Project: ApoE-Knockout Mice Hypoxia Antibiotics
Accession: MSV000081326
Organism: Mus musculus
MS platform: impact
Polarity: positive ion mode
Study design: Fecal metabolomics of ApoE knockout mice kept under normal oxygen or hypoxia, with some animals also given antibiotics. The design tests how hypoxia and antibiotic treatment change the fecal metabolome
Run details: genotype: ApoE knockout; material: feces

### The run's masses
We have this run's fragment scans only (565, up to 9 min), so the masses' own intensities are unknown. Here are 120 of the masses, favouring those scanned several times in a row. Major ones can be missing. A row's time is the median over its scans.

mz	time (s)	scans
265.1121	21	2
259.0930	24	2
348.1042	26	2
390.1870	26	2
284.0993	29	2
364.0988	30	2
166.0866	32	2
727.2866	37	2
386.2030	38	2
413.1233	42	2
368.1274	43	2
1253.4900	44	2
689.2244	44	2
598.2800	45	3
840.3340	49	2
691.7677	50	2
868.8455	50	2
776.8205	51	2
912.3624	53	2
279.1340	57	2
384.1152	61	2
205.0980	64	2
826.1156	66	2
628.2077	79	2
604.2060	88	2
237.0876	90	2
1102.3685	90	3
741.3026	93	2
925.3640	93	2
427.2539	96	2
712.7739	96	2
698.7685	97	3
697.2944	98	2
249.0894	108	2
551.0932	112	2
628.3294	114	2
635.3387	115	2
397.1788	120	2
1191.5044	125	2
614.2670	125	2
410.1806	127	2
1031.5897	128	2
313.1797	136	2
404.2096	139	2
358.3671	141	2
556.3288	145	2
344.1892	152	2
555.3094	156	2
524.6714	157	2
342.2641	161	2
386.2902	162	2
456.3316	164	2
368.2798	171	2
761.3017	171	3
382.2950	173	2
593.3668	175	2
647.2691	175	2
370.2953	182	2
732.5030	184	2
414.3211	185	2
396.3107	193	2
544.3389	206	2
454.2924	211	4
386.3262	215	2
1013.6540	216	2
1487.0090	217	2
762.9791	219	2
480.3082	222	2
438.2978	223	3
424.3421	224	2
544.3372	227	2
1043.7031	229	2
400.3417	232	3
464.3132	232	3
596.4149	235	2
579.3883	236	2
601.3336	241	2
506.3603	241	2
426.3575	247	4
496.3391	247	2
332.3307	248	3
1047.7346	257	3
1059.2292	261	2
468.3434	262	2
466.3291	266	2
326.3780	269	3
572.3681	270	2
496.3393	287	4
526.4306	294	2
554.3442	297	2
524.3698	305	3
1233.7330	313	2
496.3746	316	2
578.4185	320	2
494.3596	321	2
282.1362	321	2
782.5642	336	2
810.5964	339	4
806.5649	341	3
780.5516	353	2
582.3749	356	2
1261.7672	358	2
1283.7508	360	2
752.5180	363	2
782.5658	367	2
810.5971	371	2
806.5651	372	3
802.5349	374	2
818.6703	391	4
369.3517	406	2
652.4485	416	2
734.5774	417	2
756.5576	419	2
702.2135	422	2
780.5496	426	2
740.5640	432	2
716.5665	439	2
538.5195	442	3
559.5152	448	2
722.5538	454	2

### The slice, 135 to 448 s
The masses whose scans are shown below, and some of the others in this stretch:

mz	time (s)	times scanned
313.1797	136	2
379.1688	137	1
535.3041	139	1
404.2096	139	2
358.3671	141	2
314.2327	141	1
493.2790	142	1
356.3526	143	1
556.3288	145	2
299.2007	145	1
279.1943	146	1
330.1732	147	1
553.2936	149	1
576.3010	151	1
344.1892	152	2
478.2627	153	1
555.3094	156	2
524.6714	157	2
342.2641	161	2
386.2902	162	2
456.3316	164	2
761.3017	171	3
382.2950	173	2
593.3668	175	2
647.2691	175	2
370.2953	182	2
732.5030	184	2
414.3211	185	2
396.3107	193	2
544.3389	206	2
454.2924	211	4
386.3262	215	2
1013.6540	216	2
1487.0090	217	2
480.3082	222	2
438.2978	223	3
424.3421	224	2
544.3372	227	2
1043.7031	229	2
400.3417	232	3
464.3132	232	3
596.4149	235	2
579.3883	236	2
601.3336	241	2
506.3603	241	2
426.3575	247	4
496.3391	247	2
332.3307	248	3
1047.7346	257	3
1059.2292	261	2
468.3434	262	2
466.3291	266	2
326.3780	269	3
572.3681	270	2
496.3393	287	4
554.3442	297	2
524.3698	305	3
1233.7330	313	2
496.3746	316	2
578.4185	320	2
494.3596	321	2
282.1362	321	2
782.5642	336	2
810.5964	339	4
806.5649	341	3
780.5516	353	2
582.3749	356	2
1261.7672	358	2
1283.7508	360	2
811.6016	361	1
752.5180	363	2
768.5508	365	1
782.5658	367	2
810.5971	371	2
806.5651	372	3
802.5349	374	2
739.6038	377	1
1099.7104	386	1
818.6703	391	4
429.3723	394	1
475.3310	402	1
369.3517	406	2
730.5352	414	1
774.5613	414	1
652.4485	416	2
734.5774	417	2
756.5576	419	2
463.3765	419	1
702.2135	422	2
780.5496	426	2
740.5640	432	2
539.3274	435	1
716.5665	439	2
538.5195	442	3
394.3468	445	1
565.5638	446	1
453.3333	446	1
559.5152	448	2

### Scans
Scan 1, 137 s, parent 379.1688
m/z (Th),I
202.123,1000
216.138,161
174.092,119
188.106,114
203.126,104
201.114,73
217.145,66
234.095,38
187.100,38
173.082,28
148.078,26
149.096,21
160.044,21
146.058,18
C19H27N2O4S+; most likely C19H26N2O4S as [M+H]+. No structure assigned. This scan alone may not settle the call.

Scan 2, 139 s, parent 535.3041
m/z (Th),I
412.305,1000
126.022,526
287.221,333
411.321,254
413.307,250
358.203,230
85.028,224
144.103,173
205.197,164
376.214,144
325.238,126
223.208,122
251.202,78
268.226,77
C25H47N2O8S+; most likely C25H46N2O8S as [M+H]+. No structure assigned. This scan alone may not settle the call.
Candidates for C25H46N2O8S [M+H]+, with the chance of each:
C[N+](C)(C)CC(CC(=O)[O-])OC(=O)CCCCCCCC=CCCCCCC(=O)NCCS(=O)(=O)O (in silico) (16%)
other (84%)

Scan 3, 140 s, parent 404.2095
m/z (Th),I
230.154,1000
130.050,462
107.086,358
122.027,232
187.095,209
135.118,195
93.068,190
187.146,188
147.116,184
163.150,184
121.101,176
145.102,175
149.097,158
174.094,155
Tentative composition C19H34NO6S+. This scan alone may not settle the call.

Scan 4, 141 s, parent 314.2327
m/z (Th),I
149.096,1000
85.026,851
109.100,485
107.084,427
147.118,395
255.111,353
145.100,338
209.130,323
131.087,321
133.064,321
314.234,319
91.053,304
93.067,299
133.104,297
Tentative composition C17H32NO4+. Some main peaks are unassigned, so the spectrum may be mixed.

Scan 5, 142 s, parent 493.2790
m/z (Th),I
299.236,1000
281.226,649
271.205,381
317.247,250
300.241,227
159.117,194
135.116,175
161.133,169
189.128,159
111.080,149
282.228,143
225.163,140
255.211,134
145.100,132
Mass differences fit C6H8O6 to 317.247. Tentative composition C27H41O8+. Class: Steroids and steroid derivatives.
Candidates, with the chance of each:
CC(=O)C1CCC2C3CC=C4CC(OC5OC(C(=O)O)C(O)C(O)C5O)CCC4(C)C3CCC12C as [M+H]+ (in silico) (9%)
17alpha-hydroxypregnanolone glucuronide, CC(=O)C1(O)CCC2C3CCC4CC(OC5OC(C(=O)O)C(O)C(O)C5O)CCC4(C)C3CCC21C as [M+H-H2O]+ (3%)
other (88%)

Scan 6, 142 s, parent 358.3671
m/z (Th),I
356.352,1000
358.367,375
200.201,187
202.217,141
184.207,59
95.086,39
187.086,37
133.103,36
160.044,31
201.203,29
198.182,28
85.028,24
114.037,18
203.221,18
Composition C22H48NO2+; not identified further. This scan alone may not settle the call.

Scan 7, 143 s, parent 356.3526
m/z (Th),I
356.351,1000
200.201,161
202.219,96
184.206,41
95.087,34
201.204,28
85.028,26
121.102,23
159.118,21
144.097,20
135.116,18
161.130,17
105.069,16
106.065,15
Tentative composition C22H46NO2+.

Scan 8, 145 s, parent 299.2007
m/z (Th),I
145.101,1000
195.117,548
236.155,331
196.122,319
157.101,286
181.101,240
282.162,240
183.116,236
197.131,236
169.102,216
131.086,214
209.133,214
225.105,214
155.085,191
Composition C20H27O2+; not identified further.

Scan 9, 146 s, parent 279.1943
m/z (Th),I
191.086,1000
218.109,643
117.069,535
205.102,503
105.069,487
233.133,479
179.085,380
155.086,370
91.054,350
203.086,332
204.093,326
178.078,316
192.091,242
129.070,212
Fragments with one fitting formula: 117.069 C9H9+, 105.069 C8H9+, 91.054 C7H7+. No confident formula. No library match.

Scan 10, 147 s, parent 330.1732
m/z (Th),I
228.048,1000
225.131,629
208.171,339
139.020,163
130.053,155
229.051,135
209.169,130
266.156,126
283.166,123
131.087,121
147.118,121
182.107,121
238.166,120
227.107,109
Tentative composition C16H28NO4S+. This scan alone may not settle the call.

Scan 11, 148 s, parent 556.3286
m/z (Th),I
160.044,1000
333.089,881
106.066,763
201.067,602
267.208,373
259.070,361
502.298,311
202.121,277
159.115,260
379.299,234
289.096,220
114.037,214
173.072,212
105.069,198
Mass differences fit 3 H2O to 502.298. Composition C29H50NO7S+; not identified further. This scan alone may not settle the call.

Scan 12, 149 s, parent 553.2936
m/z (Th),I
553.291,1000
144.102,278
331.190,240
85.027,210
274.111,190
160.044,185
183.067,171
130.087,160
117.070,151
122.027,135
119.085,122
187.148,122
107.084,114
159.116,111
Fragments with one fitting formula: 144.102 C7H14NO2+, 130.087 C6H12NO2+, 119.085 C9H11+, 117.070 C9H9+, 107.084 C8H11+. No confident formula. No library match.

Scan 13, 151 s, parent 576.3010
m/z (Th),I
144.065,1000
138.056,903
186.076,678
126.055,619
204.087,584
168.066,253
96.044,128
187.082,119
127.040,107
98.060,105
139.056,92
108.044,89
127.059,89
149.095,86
Tentative composition C27H46NO12+.

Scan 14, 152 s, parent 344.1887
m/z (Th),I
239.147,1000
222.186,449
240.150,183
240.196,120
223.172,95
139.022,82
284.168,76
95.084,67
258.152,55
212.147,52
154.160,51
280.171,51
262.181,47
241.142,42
Tentative composition C17H30NO4S+.

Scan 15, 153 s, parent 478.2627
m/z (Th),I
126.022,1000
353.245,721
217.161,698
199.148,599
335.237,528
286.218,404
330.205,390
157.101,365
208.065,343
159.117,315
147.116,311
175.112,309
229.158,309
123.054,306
C26H40NO5S+; most likely C26H39NO5S as [M+H]+. No structure assigned. Class: Steroids and steroid derivatives.
Candidates, with the chance of each:
CC(CCC(=O)NCCS(=O)(=O)O)C1CCC2C3C=CC4=CC(=O)CCC4(C)C3CCC12C as [M+H]+ (in silico) (17%)
CC(CCC(=O)NCCS(=O)(=O)O)C1CCC2C3C(O)CC4=CC(=O)CCC4(C)C3CCC12C as [M+H-H2O]+ (6%)
other (77%)

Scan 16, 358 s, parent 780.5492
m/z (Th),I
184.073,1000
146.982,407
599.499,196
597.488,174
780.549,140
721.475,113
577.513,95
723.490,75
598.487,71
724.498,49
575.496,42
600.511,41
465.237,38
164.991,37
Mass differences fit C3H9N to 721.475. Tentative composition C42H80NNaO8P+.

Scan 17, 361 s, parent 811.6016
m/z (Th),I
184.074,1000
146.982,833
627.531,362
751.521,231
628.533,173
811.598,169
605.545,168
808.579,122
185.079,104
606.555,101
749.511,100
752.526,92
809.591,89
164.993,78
Composition C46H85NO8P+; not identified further. What was isolated is the M+1 isotope of that ion.

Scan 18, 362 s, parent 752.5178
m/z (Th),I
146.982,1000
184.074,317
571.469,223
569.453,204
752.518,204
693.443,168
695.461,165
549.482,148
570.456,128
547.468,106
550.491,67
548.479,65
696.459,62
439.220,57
Mass differences fit C3H9N to 693.443. Tentative composition C42H75NO8P+. This scan alone may not settle the call.

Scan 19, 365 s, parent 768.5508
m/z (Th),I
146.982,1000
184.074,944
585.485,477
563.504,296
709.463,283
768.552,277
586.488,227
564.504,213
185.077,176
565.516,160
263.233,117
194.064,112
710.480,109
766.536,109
Tentative composition C43H79NO8P+.

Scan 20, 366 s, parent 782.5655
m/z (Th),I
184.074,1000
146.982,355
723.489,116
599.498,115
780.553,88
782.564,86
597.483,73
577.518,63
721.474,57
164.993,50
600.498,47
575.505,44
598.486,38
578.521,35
Mass differences fit C3H9N to 723.489. Tentative composition C42H82NNaO8P+.

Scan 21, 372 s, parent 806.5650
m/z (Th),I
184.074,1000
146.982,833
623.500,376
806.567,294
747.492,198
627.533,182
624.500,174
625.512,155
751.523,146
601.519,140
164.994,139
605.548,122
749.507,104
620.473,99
Mass differences fit C3H9N to 747.492. Composition C46H81NO8P+; not identified further.

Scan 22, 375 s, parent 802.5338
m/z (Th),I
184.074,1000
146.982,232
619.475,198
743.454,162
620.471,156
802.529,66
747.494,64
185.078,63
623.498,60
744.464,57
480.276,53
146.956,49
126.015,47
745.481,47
Composition C44H78NNaO8P+; not identified further.

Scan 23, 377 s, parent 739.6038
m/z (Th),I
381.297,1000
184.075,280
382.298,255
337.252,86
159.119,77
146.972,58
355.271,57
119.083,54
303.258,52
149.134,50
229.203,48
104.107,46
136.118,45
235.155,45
Composition C42H84NaO8+; not identified further. This scan alone may not settle the call.

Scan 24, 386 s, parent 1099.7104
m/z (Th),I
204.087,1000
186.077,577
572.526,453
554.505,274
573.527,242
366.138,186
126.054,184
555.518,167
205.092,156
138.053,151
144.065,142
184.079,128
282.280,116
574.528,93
Tentative composition C54H103N2O20+.

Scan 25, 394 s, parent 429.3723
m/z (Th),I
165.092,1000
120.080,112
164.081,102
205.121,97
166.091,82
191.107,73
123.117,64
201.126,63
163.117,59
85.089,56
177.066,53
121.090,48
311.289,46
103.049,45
Fragments with one fitting formula: 123.117 C9H15+, 120.080 C8H10N+. No confident formula. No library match.

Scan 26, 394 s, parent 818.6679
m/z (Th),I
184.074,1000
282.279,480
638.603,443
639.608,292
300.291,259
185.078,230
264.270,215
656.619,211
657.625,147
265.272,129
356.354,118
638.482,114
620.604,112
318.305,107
Mass differences fit C6H12O6 to 638.603. No confident formula. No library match.

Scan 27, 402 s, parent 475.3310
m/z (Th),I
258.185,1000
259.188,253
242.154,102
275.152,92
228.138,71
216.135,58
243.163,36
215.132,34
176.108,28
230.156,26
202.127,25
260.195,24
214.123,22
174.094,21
Tentative composition C31H43N2O2+. This scan alone may not settle the call.

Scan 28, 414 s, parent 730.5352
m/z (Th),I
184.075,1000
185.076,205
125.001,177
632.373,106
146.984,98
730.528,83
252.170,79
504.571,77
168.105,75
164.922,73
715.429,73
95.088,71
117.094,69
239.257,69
Likely the lipid PC 32:2 (C40H76NO8P, [M+H]+).

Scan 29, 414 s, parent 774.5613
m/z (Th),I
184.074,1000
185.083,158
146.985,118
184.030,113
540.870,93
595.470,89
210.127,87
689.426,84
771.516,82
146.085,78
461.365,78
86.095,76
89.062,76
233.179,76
Likely the lipid PC 34:2;O (C42H80NO9P, [M+H]+).

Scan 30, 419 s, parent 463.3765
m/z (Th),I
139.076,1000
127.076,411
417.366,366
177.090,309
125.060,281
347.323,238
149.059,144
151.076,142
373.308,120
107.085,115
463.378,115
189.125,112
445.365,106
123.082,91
Mass differences fit H2O to 445.365. Tentative composition C29H51O4+.
Candidates for C29H50O4 [M+H]+, with the chance of each:
Alpha-Tocospiro A, CC(=O)C1(O)C(C)=C(C)C(=O)C12CCC(C)(CCCC(C)CCCC(C)CCCC(C)C)O2 (35%)
other (65%)

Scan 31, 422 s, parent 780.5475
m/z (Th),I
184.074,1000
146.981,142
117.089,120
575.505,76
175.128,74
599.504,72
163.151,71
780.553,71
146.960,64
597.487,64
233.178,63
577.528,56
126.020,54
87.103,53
Tentative composition C42H80NNaO8P+. This scan alone may not settle the call.

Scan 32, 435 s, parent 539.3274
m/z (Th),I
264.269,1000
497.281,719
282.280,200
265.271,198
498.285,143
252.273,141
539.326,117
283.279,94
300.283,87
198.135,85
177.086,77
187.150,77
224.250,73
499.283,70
Mass differences fit C3H6 to 497.281. Tentative composition C31H49NaO4P+. Another ion of the same compound would help confirm this. Some main peaks are unassigned, so the spectrum may be mixed.

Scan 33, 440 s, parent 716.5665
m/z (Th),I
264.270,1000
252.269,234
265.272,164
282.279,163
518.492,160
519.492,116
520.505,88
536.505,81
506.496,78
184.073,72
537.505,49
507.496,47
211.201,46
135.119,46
Composition C40H78NO9+; not identified further. This scan alone may not settle the call.

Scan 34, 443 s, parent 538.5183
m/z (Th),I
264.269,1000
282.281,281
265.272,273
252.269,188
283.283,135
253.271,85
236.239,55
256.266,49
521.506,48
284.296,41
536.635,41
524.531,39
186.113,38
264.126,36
Tentatively the lipid Cer 34:1;O2 (C34H67NO3, [M+H]+). This scan alone may not settle the call.

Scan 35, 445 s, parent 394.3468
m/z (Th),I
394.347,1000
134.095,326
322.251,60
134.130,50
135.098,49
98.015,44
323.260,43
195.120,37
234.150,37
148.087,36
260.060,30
C28H44N+; most likely C28H43N as [M+H]+. No structure assigned. Class: Benzene and substituted derivatives. This scan alone may not settle the call.

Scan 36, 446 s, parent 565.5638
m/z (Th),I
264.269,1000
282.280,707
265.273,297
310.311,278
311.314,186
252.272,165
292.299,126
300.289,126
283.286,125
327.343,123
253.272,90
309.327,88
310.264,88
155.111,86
Tentatively N-[2-(hexadecanoylamino)ethyl]octadecanamide, CCCCCCCCCCCCCCCCCC(=O)NCCNC(=O)CCCCCCCCCCCCCCC or a related isomer (C36H72N2O2, [M+H]+).

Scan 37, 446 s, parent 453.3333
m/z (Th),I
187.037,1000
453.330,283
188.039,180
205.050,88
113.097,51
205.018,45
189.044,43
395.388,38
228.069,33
Tentative composition C28H46NaO3+. Another ion of the same compound would help confirm this.

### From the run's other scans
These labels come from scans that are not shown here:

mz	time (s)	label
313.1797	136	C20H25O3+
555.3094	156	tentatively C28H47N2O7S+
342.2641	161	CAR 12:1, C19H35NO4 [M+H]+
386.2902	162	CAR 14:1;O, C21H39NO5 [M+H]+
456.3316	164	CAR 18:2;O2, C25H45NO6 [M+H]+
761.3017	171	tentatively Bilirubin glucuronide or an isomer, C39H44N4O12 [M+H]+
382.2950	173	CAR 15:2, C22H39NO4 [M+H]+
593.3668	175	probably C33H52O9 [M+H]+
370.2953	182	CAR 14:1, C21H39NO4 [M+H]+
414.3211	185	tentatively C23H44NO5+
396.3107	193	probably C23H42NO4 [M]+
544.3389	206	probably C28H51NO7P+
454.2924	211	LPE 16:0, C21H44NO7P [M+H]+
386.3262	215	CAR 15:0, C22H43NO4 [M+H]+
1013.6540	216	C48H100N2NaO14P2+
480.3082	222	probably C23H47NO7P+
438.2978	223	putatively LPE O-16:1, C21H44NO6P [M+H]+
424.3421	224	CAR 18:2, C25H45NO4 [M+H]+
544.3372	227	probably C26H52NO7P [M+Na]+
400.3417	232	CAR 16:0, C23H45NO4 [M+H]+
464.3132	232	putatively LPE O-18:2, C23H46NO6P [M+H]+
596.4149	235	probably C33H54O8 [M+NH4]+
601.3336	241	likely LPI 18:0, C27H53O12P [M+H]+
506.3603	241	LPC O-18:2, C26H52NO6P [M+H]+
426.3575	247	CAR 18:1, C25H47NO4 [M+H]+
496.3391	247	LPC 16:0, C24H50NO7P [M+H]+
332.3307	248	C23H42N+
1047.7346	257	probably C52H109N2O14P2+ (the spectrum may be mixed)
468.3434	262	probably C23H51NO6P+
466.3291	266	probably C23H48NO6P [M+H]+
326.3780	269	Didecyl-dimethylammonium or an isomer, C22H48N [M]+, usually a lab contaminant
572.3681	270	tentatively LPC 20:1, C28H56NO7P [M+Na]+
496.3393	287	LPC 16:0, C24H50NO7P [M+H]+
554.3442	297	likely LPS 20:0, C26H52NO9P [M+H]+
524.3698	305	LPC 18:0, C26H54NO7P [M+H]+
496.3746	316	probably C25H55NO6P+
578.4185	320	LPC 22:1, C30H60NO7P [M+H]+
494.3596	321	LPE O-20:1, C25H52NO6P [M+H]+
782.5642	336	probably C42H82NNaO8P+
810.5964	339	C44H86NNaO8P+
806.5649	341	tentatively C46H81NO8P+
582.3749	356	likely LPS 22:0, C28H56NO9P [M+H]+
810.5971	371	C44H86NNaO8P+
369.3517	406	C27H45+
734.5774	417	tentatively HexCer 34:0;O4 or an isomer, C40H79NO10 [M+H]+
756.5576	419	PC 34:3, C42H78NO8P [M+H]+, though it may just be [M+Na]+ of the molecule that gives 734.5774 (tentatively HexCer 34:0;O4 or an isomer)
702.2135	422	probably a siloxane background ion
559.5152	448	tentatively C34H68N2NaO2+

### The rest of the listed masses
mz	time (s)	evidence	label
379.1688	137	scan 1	probably C19H26N2O4S [M+H]+
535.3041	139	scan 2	probably C25H46N2O8S [M+H]+
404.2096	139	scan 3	tentatively C19H34NO6S+
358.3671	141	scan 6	probably C22H48NO2+
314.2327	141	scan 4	tentatively C17H32NO4+ (the spectrum may be mixed)
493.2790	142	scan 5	tentatively C27H41O8+
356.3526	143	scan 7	tentatively C22H46NO2+
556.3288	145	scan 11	probably C29H50NO7S+
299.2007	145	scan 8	probably C20H27O2+
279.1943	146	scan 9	unknown
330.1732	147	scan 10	tentatively C16H28NO4S+
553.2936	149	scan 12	unknown
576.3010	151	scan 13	tentatively C27H46NO12+
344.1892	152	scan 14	tentatively C17H30NO4S+
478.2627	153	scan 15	probably C26H39NO5S [M+H]+
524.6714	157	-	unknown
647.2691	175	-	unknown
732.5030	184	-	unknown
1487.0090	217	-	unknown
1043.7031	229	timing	probably [2M+H]+ of the molecule that gives 544.3372 (C26H52NO7P)
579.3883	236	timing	probably [M+H]+ of the molecule that gives 596.4149 (C33H54O8)
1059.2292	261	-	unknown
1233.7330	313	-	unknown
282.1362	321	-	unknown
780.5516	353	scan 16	tentatively C42H80NNaO8P+
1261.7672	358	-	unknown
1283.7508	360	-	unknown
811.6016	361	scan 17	perhaps an isotope peak of C46H85NO8P+
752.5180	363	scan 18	tentatively C42H75NO8P+
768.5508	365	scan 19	tentatively C43H79NO8P+
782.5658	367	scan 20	tentatively C42H82NNaO8P+
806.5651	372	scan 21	probably C46H81NO8P+
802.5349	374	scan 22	probably C44H78NNaO8P+
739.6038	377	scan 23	probably C42H84NaO8+
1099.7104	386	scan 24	tentatively C54H103N2O20+
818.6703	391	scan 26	unknown
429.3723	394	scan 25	unknown
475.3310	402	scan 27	tentatively C31H43N2O2+
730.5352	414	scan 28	likely PC 32:2, C40H76NO8P [M+H]+
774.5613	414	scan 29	likely PC 34:2;O, C42H80NO9P [M+H]+
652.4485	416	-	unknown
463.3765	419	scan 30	tentatively C29H51O4+
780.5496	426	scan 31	tentatively C42H80NNaO8P+
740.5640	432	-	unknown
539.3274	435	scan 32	tentatively C31H49NaO4P+ (the spectrum may be mixed)
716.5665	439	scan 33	probably C40H78NO9+
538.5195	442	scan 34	tentatively Cer 34:1;O2, C34H67NO3 [M+H]+
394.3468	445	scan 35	probably C28H43N [M+H]+
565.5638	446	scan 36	tentatively N-[2-(hexadecanoylamino)ethyl]octadecanamide or an isomer, C36H72N2O2 [M+H]+, usually a lab contaminant
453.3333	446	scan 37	tentatively C28H46NaO3+

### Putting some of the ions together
- At 227 s, 2 masses probably come from one molecule, C26H52NO7P: 544.3372 [M+Na]+ and 1043.7031 [2M+H]+.
- At 235 s, 2 masses probably come from one molecule, C33H54O8: 596.4149 [M+NH4]+ and 579.3883 [M+H]+.